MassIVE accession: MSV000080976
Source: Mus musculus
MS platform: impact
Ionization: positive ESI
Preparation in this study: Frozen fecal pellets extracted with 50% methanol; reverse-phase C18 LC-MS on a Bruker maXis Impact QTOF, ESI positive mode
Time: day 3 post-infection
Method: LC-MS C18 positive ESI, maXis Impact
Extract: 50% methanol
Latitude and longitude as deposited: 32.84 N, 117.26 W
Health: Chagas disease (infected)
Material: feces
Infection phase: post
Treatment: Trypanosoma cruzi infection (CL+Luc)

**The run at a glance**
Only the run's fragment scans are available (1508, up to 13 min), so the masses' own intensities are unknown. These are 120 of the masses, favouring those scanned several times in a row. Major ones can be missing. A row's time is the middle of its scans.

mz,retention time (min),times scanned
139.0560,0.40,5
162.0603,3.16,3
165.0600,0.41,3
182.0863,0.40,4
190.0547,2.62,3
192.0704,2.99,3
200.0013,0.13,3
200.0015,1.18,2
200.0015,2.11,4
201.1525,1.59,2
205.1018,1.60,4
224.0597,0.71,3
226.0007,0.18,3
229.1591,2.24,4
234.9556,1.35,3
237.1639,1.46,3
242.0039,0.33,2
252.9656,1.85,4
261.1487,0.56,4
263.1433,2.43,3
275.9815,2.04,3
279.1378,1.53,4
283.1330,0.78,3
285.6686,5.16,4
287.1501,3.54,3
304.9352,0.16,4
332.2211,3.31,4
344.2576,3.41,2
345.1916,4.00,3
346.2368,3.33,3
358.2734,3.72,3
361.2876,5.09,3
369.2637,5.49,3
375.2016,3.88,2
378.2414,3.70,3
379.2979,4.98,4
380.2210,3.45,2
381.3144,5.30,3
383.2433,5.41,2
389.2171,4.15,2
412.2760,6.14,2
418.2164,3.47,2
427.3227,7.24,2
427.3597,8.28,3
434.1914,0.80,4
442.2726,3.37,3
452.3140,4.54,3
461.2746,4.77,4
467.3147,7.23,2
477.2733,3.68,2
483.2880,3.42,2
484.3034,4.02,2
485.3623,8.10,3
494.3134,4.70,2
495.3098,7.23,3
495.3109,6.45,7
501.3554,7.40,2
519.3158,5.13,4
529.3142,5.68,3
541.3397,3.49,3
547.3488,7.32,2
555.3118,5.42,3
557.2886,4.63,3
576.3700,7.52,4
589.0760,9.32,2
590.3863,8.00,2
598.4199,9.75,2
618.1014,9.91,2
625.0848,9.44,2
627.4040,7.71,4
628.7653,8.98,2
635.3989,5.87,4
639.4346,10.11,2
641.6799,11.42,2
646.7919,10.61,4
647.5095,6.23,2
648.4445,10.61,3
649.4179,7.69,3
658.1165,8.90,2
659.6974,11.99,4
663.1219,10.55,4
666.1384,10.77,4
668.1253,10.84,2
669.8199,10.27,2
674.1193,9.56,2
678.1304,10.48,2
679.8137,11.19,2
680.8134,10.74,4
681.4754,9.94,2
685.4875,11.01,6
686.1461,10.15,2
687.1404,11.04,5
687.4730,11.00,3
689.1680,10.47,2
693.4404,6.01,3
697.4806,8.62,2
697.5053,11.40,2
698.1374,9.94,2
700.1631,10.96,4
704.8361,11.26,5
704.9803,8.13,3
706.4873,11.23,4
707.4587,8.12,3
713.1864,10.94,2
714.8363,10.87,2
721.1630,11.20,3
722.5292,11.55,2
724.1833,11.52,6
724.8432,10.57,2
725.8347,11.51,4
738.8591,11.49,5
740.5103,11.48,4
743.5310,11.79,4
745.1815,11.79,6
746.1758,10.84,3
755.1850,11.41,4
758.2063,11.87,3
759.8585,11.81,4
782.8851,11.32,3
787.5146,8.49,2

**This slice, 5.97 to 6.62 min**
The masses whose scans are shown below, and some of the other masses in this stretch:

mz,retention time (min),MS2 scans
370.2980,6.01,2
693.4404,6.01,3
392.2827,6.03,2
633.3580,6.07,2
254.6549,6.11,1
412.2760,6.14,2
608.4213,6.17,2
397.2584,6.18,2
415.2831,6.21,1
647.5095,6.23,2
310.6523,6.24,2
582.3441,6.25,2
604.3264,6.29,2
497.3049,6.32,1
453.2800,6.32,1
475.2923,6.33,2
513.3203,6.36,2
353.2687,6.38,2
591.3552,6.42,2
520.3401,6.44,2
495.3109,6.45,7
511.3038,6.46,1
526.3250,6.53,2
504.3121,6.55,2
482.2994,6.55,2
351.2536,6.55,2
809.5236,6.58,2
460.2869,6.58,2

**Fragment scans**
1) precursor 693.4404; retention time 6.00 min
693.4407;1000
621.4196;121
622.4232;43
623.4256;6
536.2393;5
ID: Ion C33H66NaO13+, likely [M+Na]+ of C33H66O13; structure open. This ion alone may not settle the call.

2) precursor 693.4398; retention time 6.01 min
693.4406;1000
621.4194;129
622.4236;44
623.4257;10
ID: Ion C33H66NaO13+, likely [M+Na]+ of C33H66O13; structure open. This ion alone may not settle the call.

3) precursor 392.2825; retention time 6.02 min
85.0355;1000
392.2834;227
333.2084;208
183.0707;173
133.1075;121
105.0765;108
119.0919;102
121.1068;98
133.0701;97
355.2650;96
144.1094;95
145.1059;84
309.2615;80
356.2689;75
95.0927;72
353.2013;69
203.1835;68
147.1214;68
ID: Tentative composition C23H38NO4+. This scan alone may not settle the call. Some main peaks are unassigned, so the spectrum may be mixed.

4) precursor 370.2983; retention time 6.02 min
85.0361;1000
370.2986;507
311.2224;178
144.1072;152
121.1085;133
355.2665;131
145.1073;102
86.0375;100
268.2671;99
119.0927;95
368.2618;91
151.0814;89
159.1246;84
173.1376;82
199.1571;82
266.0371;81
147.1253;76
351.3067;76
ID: Ion formula C21H40NO4+; adduct and structure open. This scan alone may not settle the call.

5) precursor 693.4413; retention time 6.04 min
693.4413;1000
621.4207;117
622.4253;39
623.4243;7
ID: Ion C33H66NaO13+, likely [M+Na]+ of C33H66O13; structure open. This ion alone may not settle the call.

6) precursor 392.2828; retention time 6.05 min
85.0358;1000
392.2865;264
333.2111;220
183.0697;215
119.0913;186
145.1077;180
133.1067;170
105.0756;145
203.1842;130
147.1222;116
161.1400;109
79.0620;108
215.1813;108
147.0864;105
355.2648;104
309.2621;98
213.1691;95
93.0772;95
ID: Tentative composition C23H38NO4+. This scan alone may not settle the call.

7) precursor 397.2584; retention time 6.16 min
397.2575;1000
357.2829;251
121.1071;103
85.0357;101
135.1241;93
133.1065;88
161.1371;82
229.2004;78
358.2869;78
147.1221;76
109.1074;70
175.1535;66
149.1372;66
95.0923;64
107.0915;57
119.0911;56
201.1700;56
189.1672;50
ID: No formula scored well. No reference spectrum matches.

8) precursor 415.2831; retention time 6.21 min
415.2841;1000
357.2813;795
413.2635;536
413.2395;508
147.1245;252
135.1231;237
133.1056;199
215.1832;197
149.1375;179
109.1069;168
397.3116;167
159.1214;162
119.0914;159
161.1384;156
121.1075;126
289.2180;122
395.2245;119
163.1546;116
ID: Ion formula C24H40NaO4+; adduct and structure open. This scan alone may not settle the call. Some main peaks are unassigned, so the spectrum may be mixed.

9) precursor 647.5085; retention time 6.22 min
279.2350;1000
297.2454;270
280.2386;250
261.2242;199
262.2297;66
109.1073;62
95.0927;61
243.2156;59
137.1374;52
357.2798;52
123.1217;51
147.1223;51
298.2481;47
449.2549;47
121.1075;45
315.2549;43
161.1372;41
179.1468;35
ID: Tentative composition C36H71O9+.
Peak formulas, by exact mass: m/z 261.2242 C18H29O+ | m/z 279.2350 C18H31O2+ | m/z 297.2454 C18H33O3+ | m/z 315.2549 C18H35O4+

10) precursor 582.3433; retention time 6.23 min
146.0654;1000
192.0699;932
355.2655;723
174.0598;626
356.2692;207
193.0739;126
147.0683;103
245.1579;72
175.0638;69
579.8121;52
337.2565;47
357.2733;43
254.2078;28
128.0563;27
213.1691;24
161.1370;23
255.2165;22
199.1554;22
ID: Ion formula C34H48NO7+; adduct and structure open. This scan alone may not settle the call.

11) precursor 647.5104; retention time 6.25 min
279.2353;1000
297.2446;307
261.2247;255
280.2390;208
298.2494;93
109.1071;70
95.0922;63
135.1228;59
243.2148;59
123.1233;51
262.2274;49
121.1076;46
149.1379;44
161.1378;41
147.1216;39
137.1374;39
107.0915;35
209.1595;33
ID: Tentative composition C36H71O9+.
Peak formulas, by exact mass: m/z 261.2247 C18H29O+ | m/z 279.2353 C18H31O2+ | m/z 297.2446 C18H33O3+

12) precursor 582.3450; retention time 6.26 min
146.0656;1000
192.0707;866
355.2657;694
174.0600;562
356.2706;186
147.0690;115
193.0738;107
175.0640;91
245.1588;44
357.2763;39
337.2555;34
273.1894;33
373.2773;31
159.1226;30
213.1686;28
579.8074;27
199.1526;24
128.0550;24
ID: Ion formula C34H48NO7+; adduct and structure open. This scan alone may not settle the call.

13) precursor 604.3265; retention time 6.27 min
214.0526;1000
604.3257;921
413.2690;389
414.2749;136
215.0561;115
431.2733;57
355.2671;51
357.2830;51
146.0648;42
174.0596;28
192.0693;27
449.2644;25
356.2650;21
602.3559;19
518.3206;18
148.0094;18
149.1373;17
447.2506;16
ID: Tentative composition C34H47NNaO7+.
Structure candidates for C34H47NO7 [M+Na]+, most likely first: 0.23 CC(CCC(=O)O)C1CCC2C3C(O)CC4CC(OC(=O)CC5C(=O)Nc6ccccc65)CCC4(C)C3CC(O)C12C (in silico) | 0.77 none of these
Peak formulas, by exact mass: m/z 214.0526 C12H8NO3+ | m/z 355.2671 C24H35O2+ | m/z 357.2830 C24H37O2+ | m/z 604.3257 C34H47NNaO7+ (precursor)

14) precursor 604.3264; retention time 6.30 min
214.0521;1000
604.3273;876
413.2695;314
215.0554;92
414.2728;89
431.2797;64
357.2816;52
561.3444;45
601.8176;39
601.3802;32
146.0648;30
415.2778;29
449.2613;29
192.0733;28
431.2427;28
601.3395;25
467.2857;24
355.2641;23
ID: Tentative composition C34H47NNaO7+.
Structure candidates for C34H47NO7 [M+Na]+, most likely first: 0.23 CC(CCC(=O)O)C1CCC2C3C(O)CC4CC(OC(=O)CC5C(=O)Nc6ccccc65)CCC4(C)C3CC(O)C12C (in silico) | 0.77 none of these
Peak formulas, by exact mass: m/z 214.0521 C12H8NO3+ | m/z 604.3273 C34H47NNaO7+ (precursor)

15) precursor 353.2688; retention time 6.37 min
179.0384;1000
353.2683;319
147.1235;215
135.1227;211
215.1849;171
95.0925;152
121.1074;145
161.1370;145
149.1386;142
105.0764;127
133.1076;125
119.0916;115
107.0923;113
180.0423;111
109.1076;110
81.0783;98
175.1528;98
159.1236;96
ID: Tentative composition C21H37O4+. This scan alone may not settle the call. Some main peaks are unassigned, so the spectrum may be mixed.

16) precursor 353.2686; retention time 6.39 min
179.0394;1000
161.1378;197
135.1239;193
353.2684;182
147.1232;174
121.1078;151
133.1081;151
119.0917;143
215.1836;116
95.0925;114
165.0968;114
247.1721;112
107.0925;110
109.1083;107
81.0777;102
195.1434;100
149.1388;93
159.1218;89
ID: Tentative composition C21H37O4+. This scan alone may not settle the call. Some main peaks are unassigned, so the spectrum may be mixed.

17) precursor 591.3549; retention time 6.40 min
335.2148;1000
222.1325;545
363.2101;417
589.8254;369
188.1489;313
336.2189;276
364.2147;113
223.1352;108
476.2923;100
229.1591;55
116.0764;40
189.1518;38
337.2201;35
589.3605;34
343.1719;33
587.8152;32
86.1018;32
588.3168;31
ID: Tentative composition C34H47N4O5+.
Peak formulas, by exact mass: m/z 229.1591 C16H21O+ | m/z 335.2148 C22H27N2O+ | m/z 363.2101 C23H27N2O2+ | m/z 476.2923 C29H38N3O3+ loss of C5H9NO2

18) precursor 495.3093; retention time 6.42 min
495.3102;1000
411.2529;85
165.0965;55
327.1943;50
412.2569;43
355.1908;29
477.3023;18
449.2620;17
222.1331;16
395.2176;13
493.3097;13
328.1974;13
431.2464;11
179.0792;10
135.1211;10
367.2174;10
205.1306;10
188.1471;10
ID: Losses from the precursor: H2O to 477.3023. No formula scored well. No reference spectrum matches.

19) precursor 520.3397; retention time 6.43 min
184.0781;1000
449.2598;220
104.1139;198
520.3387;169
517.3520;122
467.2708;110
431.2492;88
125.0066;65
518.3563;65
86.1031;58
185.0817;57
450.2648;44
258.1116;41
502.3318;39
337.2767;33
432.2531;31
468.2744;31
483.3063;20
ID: Ion C26H51NO7P+, likely [M+H]+ of C26H50NO7P; structure open. This scan alone may not settle the call.
Peak formulas, by exact mass: m/z 184.0781 C12H10NO+ | m/z 520.3387 C26H51NO7P+ (precursor)

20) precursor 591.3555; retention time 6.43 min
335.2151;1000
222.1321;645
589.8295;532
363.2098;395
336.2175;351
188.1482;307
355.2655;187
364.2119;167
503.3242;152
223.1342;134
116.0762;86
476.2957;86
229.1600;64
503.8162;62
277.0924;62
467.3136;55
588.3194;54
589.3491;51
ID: Tentative composition C34H47N4O5+.
Peak formulas, by exact mass: m/z 229.1600 C16H21O+ | m/z 277.0924 C12H13N4O4+ | m/z 335.2151 C22H27N2O+ | m/z 355.2655 C24H35O2+ | m/z 363.2098 C23H27N2O2+ | m/z 476.2957 C29H38N3O3+ loss of C5H9NO2

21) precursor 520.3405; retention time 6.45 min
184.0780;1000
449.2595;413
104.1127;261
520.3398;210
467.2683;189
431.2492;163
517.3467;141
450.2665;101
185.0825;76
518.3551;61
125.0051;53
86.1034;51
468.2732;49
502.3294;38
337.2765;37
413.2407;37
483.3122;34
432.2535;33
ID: Ion C26H51NO7P+, likely [M+H]+ of C26H50NO7P; structure open. Class: Glycerophospholipids. This scan alone may not settle the call.
Peak formulas, by exact mass: m/z 184.0780 C12H10NO+ | m/z 450.2665 C21H41NO7P+ loss of C5H10 | m/z 520.3398 C26H51NO7P+ (precursor)

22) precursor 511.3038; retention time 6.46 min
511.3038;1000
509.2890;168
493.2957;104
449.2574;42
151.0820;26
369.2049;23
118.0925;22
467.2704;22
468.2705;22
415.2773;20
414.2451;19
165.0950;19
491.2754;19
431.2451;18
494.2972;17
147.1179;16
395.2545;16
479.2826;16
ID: Tentative composition C29H44NaO6+.

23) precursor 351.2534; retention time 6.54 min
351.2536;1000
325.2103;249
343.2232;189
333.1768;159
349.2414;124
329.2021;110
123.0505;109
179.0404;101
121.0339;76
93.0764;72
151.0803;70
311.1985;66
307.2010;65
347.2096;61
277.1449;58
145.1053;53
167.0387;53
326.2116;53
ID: Tentative composition C19H36NaO4+. This ion alone may not settle the call. Some main peaks are unassigned, so the spectrum may be mixed.

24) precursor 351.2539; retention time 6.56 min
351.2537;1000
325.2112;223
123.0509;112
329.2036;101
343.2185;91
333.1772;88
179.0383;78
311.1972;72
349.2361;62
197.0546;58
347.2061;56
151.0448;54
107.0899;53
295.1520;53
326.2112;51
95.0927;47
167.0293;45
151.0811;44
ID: Ion formula C19H36NaO4+; adduct and structure open. This ion alone may not settle the call.

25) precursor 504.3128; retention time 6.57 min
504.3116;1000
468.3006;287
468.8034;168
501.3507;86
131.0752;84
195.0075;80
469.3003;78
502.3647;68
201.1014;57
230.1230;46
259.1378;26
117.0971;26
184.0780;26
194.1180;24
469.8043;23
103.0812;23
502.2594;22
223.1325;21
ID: Tentative composition C25H47NO7P+. Possibly formed in the source.

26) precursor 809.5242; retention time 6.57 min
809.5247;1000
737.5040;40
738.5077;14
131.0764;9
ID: Tentative composition C39H78NaO15+. This ion alone may not settle the call.

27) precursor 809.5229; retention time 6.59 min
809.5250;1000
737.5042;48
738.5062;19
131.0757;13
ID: Tentative composition C39H78NaO15+. This ion alone may not settle the call.

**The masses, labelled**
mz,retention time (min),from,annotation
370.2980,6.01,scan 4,probably C21H40NO4+
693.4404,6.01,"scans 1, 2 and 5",probably C33H66O13 [M+Na]+
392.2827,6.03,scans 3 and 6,tentatively C23H38NO4+ (the spectrum may be mixed)
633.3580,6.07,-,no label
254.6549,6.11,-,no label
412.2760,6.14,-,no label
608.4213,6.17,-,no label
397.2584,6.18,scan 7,no label
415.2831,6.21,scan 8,probably C24H40NaO4+ (the spectrum may be mixed)
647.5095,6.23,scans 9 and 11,tentatively C36H71O9+
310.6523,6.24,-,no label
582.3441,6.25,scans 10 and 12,probably C34H48NO7+
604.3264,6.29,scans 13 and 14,tentatively C34H47NNaO7+
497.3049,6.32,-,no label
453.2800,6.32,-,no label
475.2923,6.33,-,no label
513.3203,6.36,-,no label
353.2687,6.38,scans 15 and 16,tentatively C21H37O4+ (the spectrum may be mixed)
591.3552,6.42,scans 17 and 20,tentatively C34H47N4O5+
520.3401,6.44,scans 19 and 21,probably C26H50NO7P [M+H]+
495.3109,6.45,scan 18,no label
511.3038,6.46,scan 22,tentatively C29H44NaO6+
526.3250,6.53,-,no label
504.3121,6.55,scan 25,tentatively C25H47NO7P+
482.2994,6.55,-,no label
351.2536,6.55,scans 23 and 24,tentatively C19H36NaO4+ (the spectrum may be mixed)
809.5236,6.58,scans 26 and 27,tentatively C39H78NaO15+
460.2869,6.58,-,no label